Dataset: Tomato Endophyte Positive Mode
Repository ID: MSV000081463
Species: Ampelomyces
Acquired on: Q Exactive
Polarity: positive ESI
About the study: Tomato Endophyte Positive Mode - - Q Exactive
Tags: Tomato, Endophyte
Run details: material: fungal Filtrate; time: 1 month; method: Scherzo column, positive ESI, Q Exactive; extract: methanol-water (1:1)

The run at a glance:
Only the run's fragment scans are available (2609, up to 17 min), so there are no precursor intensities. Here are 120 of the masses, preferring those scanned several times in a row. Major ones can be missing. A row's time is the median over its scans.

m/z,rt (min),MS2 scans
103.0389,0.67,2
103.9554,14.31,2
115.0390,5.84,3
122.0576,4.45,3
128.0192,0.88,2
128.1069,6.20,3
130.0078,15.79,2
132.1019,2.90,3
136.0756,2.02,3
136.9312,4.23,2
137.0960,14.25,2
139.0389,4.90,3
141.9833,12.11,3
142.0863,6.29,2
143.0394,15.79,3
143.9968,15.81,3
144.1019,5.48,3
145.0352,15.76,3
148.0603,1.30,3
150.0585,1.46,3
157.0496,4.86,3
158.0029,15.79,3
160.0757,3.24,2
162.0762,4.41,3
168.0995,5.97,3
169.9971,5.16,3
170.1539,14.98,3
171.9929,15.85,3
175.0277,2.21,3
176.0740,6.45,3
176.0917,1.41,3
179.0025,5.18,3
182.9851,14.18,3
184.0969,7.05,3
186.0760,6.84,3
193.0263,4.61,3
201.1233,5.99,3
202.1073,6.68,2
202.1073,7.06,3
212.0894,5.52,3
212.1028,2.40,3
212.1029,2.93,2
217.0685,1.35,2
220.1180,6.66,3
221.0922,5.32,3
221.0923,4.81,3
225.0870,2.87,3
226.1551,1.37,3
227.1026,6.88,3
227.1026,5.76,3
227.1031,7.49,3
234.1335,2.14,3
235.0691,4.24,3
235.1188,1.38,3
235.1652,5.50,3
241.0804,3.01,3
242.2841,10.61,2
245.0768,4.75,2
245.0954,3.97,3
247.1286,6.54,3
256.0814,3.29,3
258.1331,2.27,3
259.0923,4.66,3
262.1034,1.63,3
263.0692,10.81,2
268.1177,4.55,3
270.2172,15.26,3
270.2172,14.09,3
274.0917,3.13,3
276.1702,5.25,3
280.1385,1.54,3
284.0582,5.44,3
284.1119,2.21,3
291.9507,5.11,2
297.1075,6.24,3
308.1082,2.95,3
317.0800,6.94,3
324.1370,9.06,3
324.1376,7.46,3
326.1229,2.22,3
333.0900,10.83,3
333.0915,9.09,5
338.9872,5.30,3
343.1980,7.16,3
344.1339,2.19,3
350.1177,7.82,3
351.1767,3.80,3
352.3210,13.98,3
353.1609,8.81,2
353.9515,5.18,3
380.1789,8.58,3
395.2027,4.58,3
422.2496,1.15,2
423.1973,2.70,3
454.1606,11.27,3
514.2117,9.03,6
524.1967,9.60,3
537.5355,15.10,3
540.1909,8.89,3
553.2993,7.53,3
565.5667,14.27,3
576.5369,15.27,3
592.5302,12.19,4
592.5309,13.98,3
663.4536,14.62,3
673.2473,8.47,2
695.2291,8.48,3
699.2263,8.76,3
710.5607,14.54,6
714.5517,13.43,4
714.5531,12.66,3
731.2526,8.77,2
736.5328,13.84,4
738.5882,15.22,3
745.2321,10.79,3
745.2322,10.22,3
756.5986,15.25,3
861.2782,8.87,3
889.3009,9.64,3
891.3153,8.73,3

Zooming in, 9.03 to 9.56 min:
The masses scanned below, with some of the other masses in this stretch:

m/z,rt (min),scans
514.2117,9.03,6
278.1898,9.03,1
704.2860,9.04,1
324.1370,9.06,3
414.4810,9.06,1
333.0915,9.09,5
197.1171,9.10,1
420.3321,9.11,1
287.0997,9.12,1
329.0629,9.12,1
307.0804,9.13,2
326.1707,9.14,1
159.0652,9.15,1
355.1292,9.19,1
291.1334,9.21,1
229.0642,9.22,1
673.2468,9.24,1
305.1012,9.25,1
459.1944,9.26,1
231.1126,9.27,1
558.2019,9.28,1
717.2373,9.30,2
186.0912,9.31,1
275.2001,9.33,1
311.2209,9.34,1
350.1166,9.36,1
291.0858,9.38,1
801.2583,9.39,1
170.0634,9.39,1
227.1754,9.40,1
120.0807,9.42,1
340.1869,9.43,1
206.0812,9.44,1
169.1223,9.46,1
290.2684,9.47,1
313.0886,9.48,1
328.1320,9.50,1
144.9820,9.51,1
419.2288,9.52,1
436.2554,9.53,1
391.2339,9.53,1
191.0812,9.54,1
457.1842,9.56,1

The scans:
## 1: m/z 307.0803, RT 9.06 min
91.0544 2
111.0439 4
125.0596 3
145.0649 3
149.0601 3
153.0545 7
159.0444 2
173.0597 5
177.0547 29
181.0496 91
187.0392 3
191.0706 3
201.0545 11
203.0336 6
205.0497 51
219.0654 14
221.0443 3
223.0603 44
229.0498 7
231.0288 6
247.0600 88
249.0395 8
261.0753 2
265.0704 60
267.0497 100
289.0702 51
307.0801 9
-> Ion formula probably C15H15O7+. Estimated probability 0.69.
Structure candidates for C15H14O7 [M+H]+, most likely first: COC1CC(c2c(O)cc3cc(C)oc(=O)c3c2O)OC1=O, p=33%; something else, p=67%
Peak formulas, by exact mass: m/z 307.0801 precursor; m/z 289.0702 C15H13O6+ (loss of H2O); m/z 267.0497 C12H11O7+ (loss of C3H4); m/z 265.0704 C13H13O6+ (loss of C2H2O); m/z 249.0395 C12H9O6+ (loss of C3H6O); m/z 247.0600 C13H11O5+ (loss of C2H4O2); m/z 231.0288 C12H7O5+ (loss of C3H8O2); m/z 229.0498 C13H9O4+ (loss of C2H6O3); m/z 223.0603 C11H11O5+ (loss of C4H4O2); m/z 219.0654 C12H11O4+ (loss of C3H4O3); m/z 205.0497 C11H9O4+; m/z 203.0336 C11H7O4+; m/z 201.0545 C12H9O3+; m/z 181.0496 C9H9O4+; m/z 177.0547 C10H9O3+; m/z 173.0597 C11H9O2+; m/z 153.0545 C8H9O3+; m/z 111.0439 C6H7O2+

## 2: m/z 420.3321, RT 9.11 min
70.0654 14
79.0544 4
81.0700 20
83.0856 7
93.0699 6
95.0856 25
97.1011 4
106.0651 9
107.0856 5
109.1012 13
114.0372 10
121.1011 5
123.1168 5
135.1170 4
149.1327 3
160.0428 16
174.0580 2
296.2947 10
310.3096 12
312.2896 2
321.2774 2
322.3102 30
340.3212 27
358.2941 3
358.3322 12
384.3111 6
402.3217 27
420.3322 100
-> Ion formula probably C22H46NO6+. Estimated probability 0.81.
Peak formulas, by exact mass: m/z 420.3322 precursor; m/z 402.3217 C22H44NO5+ (loss of H2O); m/z 384.3111 C22H42NO4+ (loss of 2 H2O); m/z 358.3322 C21H44NO3+ (loss of CH2O3); m/z 358.2941 C20H40NO4+ (loss of C2H6O2); m/z 340.3212 C21H42NO2+ (loss of CH4O4); m/z 322.3102 C21H40NO+; m/z 312.2896 C19H38NO2+; m/z 310.3096 C20H40NO+; m/z 296.2947 C19H38NO+; m/z 149.1327 C11H17+; m/z 135.1170 C10H15+; m/z 123.1168 C9H15+; m/z 121.1011 C9H13+; m/z 109.1012 C8H13+; m/z 107.0856 C8H11+; m/z 106.0651 C7H8N+; m/z 97.1011 C7H13+; m/z 95.0856 C7H11+; m/z 93.0699 C7H9+; m/z 83.0856 C6H11+; m/z 81.0700 C6H9+; m/z 79.0544 C6H7+; m/z 70.0654 C4H8N+

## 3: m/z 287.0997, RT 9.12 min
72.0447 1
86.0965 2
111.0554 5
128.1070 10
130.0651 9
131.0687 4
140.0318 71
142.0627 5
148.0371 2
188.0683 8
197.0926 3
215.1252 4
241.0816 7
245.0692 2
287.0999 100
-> Fragments with one fitting formula: 130.0651 C9H8N+, 128.1070 C7H14NO+, 111.0554 C5H7N2O+. Formula candidates: C8H20N2O7P+, score 0.15.

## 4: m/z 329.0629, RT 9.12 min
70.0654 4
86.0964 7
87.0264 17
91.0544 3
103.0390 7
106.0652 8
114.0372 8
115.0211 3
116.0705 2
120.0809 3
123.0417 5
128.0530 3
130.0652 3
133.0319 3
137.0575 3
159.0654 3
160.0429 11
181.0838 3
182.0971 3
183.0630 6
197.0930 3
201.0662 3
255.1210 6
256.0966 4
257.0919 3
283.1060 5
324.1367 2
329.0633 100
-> Fragments with one fitting formula: 159.0654 C7H11O4+, 120.0809 C8H10N+, 116.0705 C5H10NO2+, 106.0652 C7H8N+, 103.0390 C4H7O3+, 91.0544 C7H7+, 86.0964 C5H12N+, 70.0654 C4H8N+.

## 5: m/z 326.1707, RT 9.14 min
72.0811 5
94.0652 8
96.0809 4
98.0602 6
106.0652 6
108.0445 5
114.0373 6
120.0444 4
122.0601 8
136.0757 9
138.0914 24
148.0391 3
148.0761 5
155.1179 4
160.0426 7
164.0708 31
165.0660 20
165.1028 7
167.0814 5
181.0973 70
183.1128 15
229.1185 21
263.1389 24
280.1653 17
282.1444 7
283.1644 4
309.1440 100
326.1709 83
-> Ion C15H24N3O5+, likely [M+H]+ of C15H23N3O5; structure open. Estimated probability 0.71.
Peak formulas, by exact mass: m/z 326.1709 precursor; m/z 309.1440 C15H21N2O5+ (loss of NH3); m/z 282.1444 C13H20N3O4+ (loss of C2H4O); m/z 280.1653 C14H22N3O3+ (loss of CH2O2); m/z 263.1389 C14H19N2O3+ (loss of CH5NO2); m/z 229.1185 C10H17N2O4+ (loss of C5H7NO); m/z 183.1128 C9H15N2O2+; m/z 181.0973 C9H13N2O2+; m/z 167.0814 C8H11N2O2+; m/z 165.1028 C9H13N2O+; m/z 165.0660 C8H9N2O2+; m/z 164.0708 C9H10NO2+; m/z 155.1179 C8H15N2O+; m/z 148.0761 C9H10NO+; m/z 138.0914 C8H12NO+; m/z 136.0757 C8H10NO+; m/z 122.0601 C7H8NO+; m/z 108.0445 C6H6NO+; m/z 106.0652 C7H8N+; m/z 98.0602 C5H8NO+; m/z 94.0652 C6H8N+; m/z 72.0811 C4H10N+

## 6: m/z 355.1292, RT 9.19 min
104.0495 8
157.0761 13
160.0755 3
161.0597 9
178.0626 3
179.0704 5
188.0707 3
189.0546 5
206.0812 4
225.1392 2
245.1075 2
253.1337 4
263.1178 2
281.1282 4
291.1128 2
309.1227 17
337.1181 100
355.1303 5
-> Ion C19H19N2O5+, likely [M+H]+ of C19H18N2O5; structure open. Estimated probability 0.95.
Peak formulas, by exact mass: m/z 355.1303 precursor; m/z 337.1181 C19H17N2O4+ (loss of H2O); m/z 309.1227 C18H17N2O3+ (loss of CH2O2); m/z 189.0546 C11H9O3+; m/z 179.0704 C10H11O3+; m/z 161.0597 C10H9O2+; m/z 157.0761 C10H9N2+; m/z 104.0495 C7H6N+

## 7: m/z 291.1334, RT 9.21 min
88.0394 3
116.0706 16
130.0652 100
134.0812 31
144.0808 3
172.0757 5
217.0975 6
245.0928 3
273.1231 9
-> Ion C15H19N2O4+, likely [M+H]+ of C15H18N2O4; structure open. Estimated probability 0.99. Likely class: Carboxylic acids and derivatives.
Structure candidates for C15H18N2O4 [M+H]+, most likely first: CCOC(=O)C(CO)NC(=O)Cc1c[nH]c2ccccc12 (in silico), p=23%; something else, p=77%
Peak formulas, by exact mass: m/z 273.1231 C15H17N2O3+ (loss of H2O); m/z 217.0975 C12H13N2O2+ (loss of C3H6O2); m/z 172.0757 C11H10NO+; m/z 134.0812 C5H12NO3+; m/z 130.0652 C9H8N+; m/z 116.0706 C5H10NO2+

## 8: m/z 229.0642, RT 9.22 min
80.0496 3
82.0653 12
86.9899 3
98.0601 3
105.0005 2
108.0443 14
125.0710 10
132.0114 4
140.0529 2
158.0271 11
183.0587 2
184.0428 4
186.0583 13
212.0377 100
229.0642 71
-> The ion is C9H13N2O3S+. Estimated probability 0.99. Likely class: Carboxylic acids and derivatives.
Peak formulas, by exact mass: m/z 229.0642 precursor; m/z 212.0377 C9H10NO3S+ (loss of NH3); m/z 186.0583 C8H12NO2S+ (loss of HNCO); m/z 158.0271 C6H8NO2S+ (loss of C3H5NO); m/z 125.0710 C6H9N2O+; m/z 108.0443 C6H6NO+; m/z 82.0653 C5H8N+

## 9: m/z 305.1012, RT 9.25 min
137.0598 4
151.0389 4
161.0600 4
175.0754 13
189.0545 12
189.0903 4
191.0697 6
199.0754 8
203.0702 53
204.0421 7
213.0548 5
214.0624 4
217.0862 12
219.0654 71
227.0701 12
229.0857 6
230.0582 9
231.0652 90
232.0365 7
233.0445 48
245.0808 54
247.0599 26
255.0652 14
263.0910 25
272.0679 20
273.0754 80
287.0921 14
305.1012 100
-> Ion formula probably C16H17O6+. Estimated probability 0.86.
Peak formulas, by exact mass: m/z 305.1012 precursor; m/z 287.0921 C16H15O5+ (loss of H2O); m/z 273.0754 C15H13O5+ (loss of CH4O); m/z 272.0679 C15H12O5+•; m/z 263.0910 C14H15O5+ (loss of C2H2O); m/z 255.0652 C15H11O4+; m/z 247.0599 C13H11O5+ (loss of C3H6O); m/z 245.0808 C14H13O4+ (loss of C2H4O2); m/z 233.0445 C12H9O5+ (loss of C4H8O); m/z 231.0652 C13H11O4+ (loss of C3H6O2); m/z 230.0582 C13H10O4+•; m/z 229.0857 C14H13O3+ (loss of C2H4O3); m/z 227.0701 C14H11O3+ (loss of C2H6O3); m/z 219.0654 C12H11O4+ (loss of C4H6O2); m/z 217.0862 C13H13O3+ (loss of C3H4O3); m/z 213.0548 C13H9O3+ (loss of C3H8O3); m/z 203.0702 C12H11O3+; m/z 199.0754 C13H11O2+; m/z 191.0697 C11H11O3+; m/z 189.0903 C12H13O2+; m/z 189.0545 C11H9O3+; m/z 175.0754 C11H11O2+; m/z 161.0600 C10H9O2+; m/z 151.0389 C8H7O3+; m/z 137.0598 C8H9O2+

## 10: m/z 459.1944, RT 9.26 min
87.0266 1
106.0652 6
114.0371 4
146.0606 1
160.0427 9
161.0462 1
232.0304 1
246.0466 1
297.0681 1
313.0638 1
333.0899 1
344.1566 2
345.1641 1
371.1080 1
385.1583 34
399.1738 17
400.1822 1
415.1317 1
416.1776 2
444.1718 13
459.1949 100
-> Mass differences fit C2H4O2 to 399.1738. Formula candidates: C24H31N2O5S+, score 0.73. The first would be C24H30N2O5S as [M+H]+. Under C24H31N2O5S+: assigned ions: 399.1738 C22H27N2O3S+, 385.1583 C21H25N2O3S+, 160.0427 C6H10NO2S+, 114.0371 C5H8NS+, 106.0652 C7H8N+.

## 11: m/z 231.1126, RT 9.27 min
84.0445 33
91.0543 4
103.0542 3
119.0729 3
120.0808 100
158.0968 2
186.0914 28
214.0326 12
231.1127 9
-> The ion is C13H15N2O2+. Estimated probability 1.00.
Peak formulas, by exact mass: m/z 231.1127 precursor; m/z 186.0914 C12H12NO+ (loss of CH3NO); m/z 120.0808 C8H10N+; m/z 84.0445 C4H6NO+

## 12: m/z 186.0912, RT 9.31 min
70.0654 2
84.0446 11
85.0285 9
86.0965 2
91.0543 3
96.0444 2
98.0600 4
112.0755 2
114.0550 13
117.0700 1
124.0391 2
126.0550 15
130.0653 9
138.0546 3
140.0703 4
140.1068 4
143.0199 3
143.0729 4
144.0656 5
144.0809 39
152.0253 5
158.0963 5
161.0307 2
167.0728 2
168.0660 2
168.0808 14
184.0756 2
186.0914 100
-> Ion C12H12NO+, likely [M+H]+ of C12H11NO; structure open. Estimated probability 0.98.
Structure candidates for C12H13NO2 [M+H-H2O]+, most likely first: Indole-3-butyric acid, O=C(O)CCCc1c[nH]c2ccccc12, p=10%; something else, p=90%
Peak formulas, by exact mass: m/z 186.0914 precursor; m/z 168.0808 C12H10N+ (loss of H2O); m/z 158.0963 C11H12N+ (loss of CO); m/z 144.0809 C10H10N+ (loss of C2H2O); m/z 130.0653 C9H8N+ (loss of C3H4O); m/z 98.0600 C5H8NO+ (loss of C7H4); m/z 96.0444 C5H6NO+ (loss of C7H6); m/z 91.0543 C7H7+ (loss of C5H5NO); m/z 84.0446 C4H6NO+; m/z 70.0654 C4H8N+

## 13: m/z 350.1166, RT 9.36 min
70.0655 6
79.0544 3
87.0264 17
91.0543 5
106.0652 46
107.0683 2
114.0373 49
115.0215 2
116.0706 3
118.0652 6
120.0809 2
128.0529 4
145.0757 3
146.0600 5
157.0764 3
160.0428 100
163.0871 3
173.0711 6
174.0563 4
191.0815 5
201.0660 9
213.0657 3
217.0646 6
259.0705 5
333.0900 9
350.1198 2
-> Likely Ampicillin, CC1(C)SC2C(NC(=O)C(N)c3ccccc3)C(=O)N2C1C(=O)O or a close isomer (C16H19N3O4S, [M+H]+). Estimated probability 0.83. Likely class: Lactams.
Structure candidates for C16H19N3O4S [M+H]+, most likely first: Ampicillin, CC1(C)SC2C(NC(=O)C(N)c3ccccc3)C(=O)N2C1C(=O)O, p=44%; something else, p=56%
Peak formulas, by exact mass: m/z 350.1198 precursor; m/z 333.0900 C16H17N2O4S+ (loss of NH3); m/z 259.0705 C13H11N2O4+ (loss of C3H9NS); m/z 217.0646 C8H13N2O3S+; m/z 201.0660 C11H9N2O2+; m/z 191.0815 C10H11N2O2+; m/z 173.0711 C10H9N2O+; m/z 160.0428 C6H10NO2S+; m/z 146.0600 C9H8NO+; m/z 118.0652 C8H8N+; m/z 114.0373 C5H8NS+; m/z 106.0652 C7H8N+; m/z 91.0543 C7H7+; m/z 87.0264 C4H7S+; m/z 70.0655 C4H8N+

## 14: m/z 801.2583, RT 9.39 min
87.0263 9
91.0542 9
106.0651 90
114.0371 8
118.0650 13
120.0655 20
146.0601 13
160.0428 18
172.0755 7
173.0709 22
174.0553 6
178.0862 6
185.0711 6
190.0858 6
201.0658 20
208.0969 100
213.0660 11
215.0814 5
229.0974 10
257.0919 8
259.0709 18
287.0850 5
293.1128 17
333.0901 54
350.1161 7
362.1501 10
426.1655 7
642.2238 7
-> Fragments with one fitting formula: 120.0655 C4H10NO3+, 118.0650 C8H8N+, 106.0651 C7H8N+, 91.0542 C7H7+.

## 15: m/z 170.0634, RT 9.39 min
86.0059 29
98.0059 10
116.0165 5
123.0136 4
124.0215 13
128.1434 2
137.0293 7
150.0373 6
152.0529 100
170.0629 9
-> The ion is C8H12NOS+. Estimated probability 1.00. Likely class: Azoles.
Peak formulas, by exact mass: m/z 170.0629 precursor; m/z 152.0529 C8H10NS+ (loss of H2O); m/z 124.0215 C6H6NS+ (loss of C2H6O); m/z 116.0165 C4H6NOS+ (loss of C4H6); m/z 98.0059 C4H4NS+ (loss of C4H8O); m/z 86.0059 C3H4NS+ (loss of C5H8O)

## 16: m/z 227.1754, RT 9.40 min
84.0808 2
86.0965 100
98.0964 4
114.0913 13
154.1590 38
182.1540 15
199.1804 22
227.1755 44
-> The ion is C12H23N2O2+. Estimated probability 1.00. Likely class: Carboxylic acids and derivatives.
Peak formulas, by exact mass: m/z 227.1755 precursor; m/z 199.1804 C11H23N2O+ (loss of CO); m/z 182.1540 C11H20NO+ (loss of CH3NO); m/z 154.1590 C10H20N+ (loss of C2H3NO2); m/z 114.0913 C6H12NO+; m/z 86.0965 C5H12N+

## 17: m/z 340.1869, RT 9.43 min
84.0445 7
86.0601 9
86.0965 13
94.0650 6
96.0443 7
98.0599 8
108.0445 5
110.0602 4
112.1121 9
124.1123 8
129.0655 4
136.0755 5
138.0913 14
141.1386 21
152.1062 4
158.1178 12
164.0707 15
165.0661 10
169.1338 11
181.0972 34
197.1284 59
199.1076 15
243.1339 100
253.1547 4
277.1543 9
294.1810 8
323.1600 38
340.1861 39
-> Ion formula probably C16H26N3O5+. Estimated probability 0.82.
Peak formulas, by exact mass: m/z 340.1861 precursor; m/z 323.1600 C16H23N2O5+ (loss of NH3); m/z 294.1810 C15H24N3O3+ (loss of CH2O2); m/z 277.1543 C15H21N2O3+ (loss of CH5NO2); m/z 253.1547 C13H21N2O3+ (loss of C3H5NO2); m/z 243.1339 C11H19N2O4+ (loss of C5H7NO); m/z 199.1076 C9H15N2O3+; m/z 197.1284 C10H17N2O2+; m/z 181.0972 C9H13N2O2+; m/z 169.1338 C9H17N2O+; m/z 165.0661 C8H9N2O2+; m/z 164.0707 C9H10NO2+; m/z 158.1178 C8H16NO2+; m/z 152.1062 C9H14NO+; m/z 141.1386 C8H17N2+; m/z 138.0913 C8H12NO+; m/z 136.0755 C8H10NO+; m/z 124.1123 C8H14N+; m/z 112.1121 C7H14N+; m/z 110.0602 C6H8NO+; m/z 108.0445 C6H6NO+; m/z 98.0599 C5H8NO+; m/z 96.0443 C5H6NO+; m/z 94.0650 C6H8N+; m/z 86.0965 C5H12N+; m/z 86.0601 C4H8NO+; m/z 84.0445 C4H6NO+

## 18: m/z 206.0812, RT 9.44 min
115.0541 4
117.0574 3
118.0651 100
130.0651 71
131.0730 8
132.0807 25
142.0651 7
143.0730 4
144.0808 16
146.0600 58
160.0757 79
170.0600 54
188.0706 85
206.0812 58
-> Level 2: Indolelactic acid | C11H11NO3 | [M+H]+ | OC(Cc1c[nH]c2ccccc12)C(=O)O Stereochemistry is not determined. Class: Organoheterocyclic compounds / Indoles and derivatives.
Peak formulas, by exact mass: m/z 206.0812 precursor; m/z 188.0706 C11H10NO2+ (loss of H2O); m/z 170.0600 C11H8NO+ (loss of 2 H2O); m/z 160.0757 C10H10NO+ (loss of CH2O2); m/z 146.0600 C9H8NO+ (loss of C2H4O2); m/z 144.0808 C10H10N+ (loss of CH2O3); m/z 142.0651 C10H8N+ (loss of CH2O2 + H2O); m/z 132.0807 C9H10N+ (loss of C2H2O3); m/z 130.0651 C9H8N+ indolylmethyl (quinolinium); m/z 118.0651 C8H8N+ (loss of C3H4O3); m/z 115.0541 C9H7+ (loss of C2H5NO3)

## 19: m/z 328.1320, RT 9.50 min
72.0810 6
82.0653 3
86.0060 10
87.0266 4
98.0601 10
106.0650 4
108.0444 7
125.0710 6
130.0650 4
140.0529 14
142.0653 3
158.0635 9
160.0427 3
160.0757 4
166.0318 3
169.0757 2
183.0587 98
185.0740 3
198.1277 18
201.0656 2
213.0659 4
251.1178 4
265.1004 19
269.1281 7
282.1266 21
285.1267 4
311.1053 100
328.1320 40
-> Ion formula probably C14H22N3O4S+. Estimated probability 0.70.
Peak formulas, by exact mass: m/z 328.1320 precursor; m/z 311.1053 C14H19N2O4S+ (loss of NH3); m/z 282.1266 C13H20N3O2S+ (loss of CH2O2); m/z 265.1004 C13H17N2O2S+ (loss of CH5NO2); m/z 183.0587 C8H11N2OS+; m/z 158.0635 C7H12NOS+; m/z 140.0529 C7H10NS+; m/z 130.0650 C9H8N+; m/z 125.0710 C6H9N2O+; m/z 108.0444 C6H6NO+; m/z 106.0650 C7H8N+; m/z 98.0601 C5H8NO+; m/z 86.0060 C3H4NS+; m/z 72.0810 C4H10N+

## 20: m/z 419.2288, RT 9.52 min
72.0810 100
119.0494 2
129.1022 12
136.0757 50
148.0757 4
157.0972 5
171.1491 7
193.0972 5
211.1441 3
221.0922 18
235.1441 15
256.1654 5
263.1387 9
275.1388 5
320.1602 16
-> Ion C21H31N4O5+, likely [M+H]+ of C21H30N4O5; structure open. Estimated probability 0.97. Likely class: Carboxylic acids and derivatives.
Structure candidates for C21H30N4O5 [M+H]+, most likely first: CC(C)C1NC(=O)CNC(=O)C(Cc2ccc(O)cc2)NC(=O)C(C(C)C)NC1=O (in silico), p=17%; CC(C)C1NC(=O)C(Cc2ccc(O)cc2)NC(=O)CNC(=O)C(C(C)C)NC1=O (in silico), p=7%; something else, p=76%
Peak formulas, by exact mass: m/z 320.1602 C16H22N3O4+ (loss of C5H9NO); m/z 275.1388 C15H19N2O3+; m/z 263.1387 C14H19N2O3+; m/z 256.1654 C12H22N3O3+; m/z 235.1441 C13H19N2O2+; m/z 221.0922 C11H13N2O3+; m/z 193.0972 C10H13N2O2+; m/z 171.1491 C9H19N2O+; m/z 157.0972 C7H13N2O2+; m/z 136.0757 C8H10NO+; m/z 129.1022 C6H13N2O+; m/z 72.0810 C4H10N+

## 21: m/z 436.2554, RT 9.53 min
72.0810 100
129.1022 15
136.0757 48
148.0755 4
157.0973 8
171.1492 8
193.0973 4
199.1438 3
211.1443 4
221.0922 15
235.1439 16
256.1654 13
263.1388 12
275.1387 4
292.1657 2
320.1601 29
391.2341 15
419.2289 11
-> Appears at about the same time as scan 20, and the two masses fit one molecule, C21H30N4O5, as [M+H]+ there and [M+NH4]+ here. That would make the ion C21H34N5O5+.
Structure candidates for C21H30N4O5 [M+NH4]+, most likely first: CC(C)C1NC(=O)CNC(=O)C(Cc2ccc(O)cc2)NC(=O)C(C(C)C)NC1=O (in silico), p=17%; CC(C)C1NC(=O)C(Cc2ccc(O)cc2)NC(=O)CNC(=O)C(C(C)C)NC1=O (in silico), p=4%; something else, p=79%
Peak formulas, by exact mass: m/z 419.2289 C21H31N4O5+ (loss of NH3); m/z 391.2341 C20H31N4O4+ (loss of CH3NO); m/z 320.1601 C16H22N3O4+; m/z 275.1387 C15H19N2O3+; m/z 263.1388 C14H19N2O3+; m/z 256.1654 C12H22N3O3+; m/z 235.1439 C13H19N2O2+; m/z 221.0922 C11H13N2O3+; m/z 171.1492 C9H19N2O+; m/z 157.0973 C7H13N2O2+; m/z 136.0757 C8H10NO+; m/z 129.1022 C6H13N2O+; m/z 72.0810 C4H10N+

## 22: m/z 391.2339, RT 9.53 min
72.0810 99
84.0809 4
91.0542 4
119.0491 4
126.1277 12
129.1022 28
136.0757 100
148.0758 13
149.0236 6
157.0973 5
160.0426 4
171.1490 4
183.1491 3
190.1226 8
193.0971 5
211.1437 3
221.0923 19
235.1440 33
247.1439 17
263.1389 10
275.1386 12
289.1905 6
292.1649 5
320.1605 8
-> The ion is C20H31N4O4+. Estimated probability 0.97. Likely class: Carboxylic acids and derivatives.
Peak formulas, by exact mass: m/z 320.1605 C16H22N3O4+ (loss of C4H9N); m/z 292.1649 C15H22N3O3+ (loss of C5H9NO); m/z 289.1905 C17H25N2O2+; m/z 275.1386 C15H19N2O3+; m/z 263.1389 C14H19N2O3+; m/z 247.1439 C14H19N2O2+; m/z 235.1440 C13H19N2O2+; m/z 221.0923 C11H13N2O3+; m/z 193.0971 C10H13N2O2+; m/z 190.1226 C12H16NO+; m/z 171.1490 C9H19N2O+; m/z 157.0973 C7H13N2O2+; m/z 149.0236 C8H5O3+; m/z 148.0758 C9H10NO+; m/z 136.0757 C8H10NO+; m/z 129.1022 C6H13N2O+; m/z 126.1277 C8H16N+; m/z 119.0491 C8H7O+; m/z 91.0542 C7H7+; m/z 72.0810 C4H10N+

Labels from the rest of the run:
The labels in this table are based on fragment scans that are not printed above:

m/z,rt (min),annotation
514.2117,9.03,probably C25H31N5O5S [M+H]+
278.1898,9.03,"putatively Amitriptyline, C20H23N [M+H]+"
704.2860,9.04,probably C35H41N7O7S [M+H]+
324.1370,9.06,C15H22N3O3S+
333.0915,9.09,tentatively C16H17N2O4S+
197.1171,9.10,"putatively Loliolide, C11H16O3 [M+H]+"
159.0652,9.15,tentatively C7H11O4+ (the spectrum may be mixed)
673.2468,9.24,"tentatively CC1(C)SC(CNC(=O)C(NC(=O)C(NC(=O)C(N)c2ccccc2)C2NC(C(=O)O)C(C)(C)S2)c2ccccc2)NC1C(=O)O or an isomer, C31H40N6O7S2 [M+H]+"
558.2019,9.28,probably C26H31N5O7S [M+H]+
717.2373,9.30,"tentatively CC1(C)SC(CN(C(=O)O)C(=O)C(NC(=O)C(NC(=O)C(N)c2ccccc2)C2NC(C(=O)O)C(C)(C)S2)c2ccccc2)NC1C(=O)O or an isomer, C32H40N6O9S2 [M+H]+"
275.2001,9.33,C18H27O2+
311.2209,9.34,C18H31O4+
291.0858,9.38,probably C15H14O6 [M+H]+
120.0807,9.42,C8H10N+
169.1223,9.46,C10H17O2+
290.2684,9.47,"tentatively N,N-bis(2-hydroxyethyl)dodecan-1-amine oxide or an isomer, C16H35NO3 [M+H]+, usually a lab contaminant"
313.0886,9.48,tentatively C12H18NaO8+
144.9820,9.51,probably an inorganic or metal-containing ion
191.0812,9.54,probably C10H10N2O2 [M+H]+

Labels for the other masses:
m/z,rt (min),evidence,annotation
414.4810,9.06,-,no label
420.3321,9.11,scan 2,tentatively C22H46NO6+
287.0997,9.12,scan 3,no label
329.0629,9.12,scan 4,no label
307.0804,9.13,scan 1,tentatively C15H15O7+
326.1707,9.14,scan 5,probably C15H23N3O5 [M+H]+
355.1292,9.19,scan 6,probably C19H18N2O5 [M+H]+
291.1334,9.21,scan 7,probably C15H18N2O4 [M+H]+
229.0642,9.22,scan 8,C9H13N2O3S+
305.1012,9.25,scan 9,tentatively C16H17O6+
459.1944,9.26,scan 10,no label
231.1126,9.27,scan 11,C13H15N2O2+
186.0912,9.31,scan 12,probably C12H11NO [M+H]+
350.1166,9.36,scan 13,"likely Ampicillin or an isomer, C16H19N3O4S [M+H]+"
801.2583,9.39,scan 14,no label
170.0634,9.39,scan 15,C8H12NOS+
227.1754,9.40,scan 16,C12H23N2O2+
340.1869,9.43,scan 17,tentatively C16H26N3O5+
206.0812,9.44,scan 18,"putatively Indolelactic acid, C11H11NO3 [M+H]+"
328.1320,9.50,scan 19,tentatively C14H22N3O4S+
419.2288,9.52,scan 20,probably C21H30N4O5 [M+H]+
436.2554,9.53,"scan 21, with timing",probably [M+NH4]+ of the molecule that gives 419.2288 (C21H30N4O5)
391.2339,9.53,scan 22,C20H31N4O4+
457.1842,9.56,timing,probably [M+K]+ of the molecule that gives 419.2288 (C21H30N4O5)

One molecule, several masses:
- At 9.52 min, 3 masses probably come from one molecule, C21H30N4O5: 419.2288 [M+H]+, 436.2554 [M+NH4]+ and 457.1842 [M+K]+.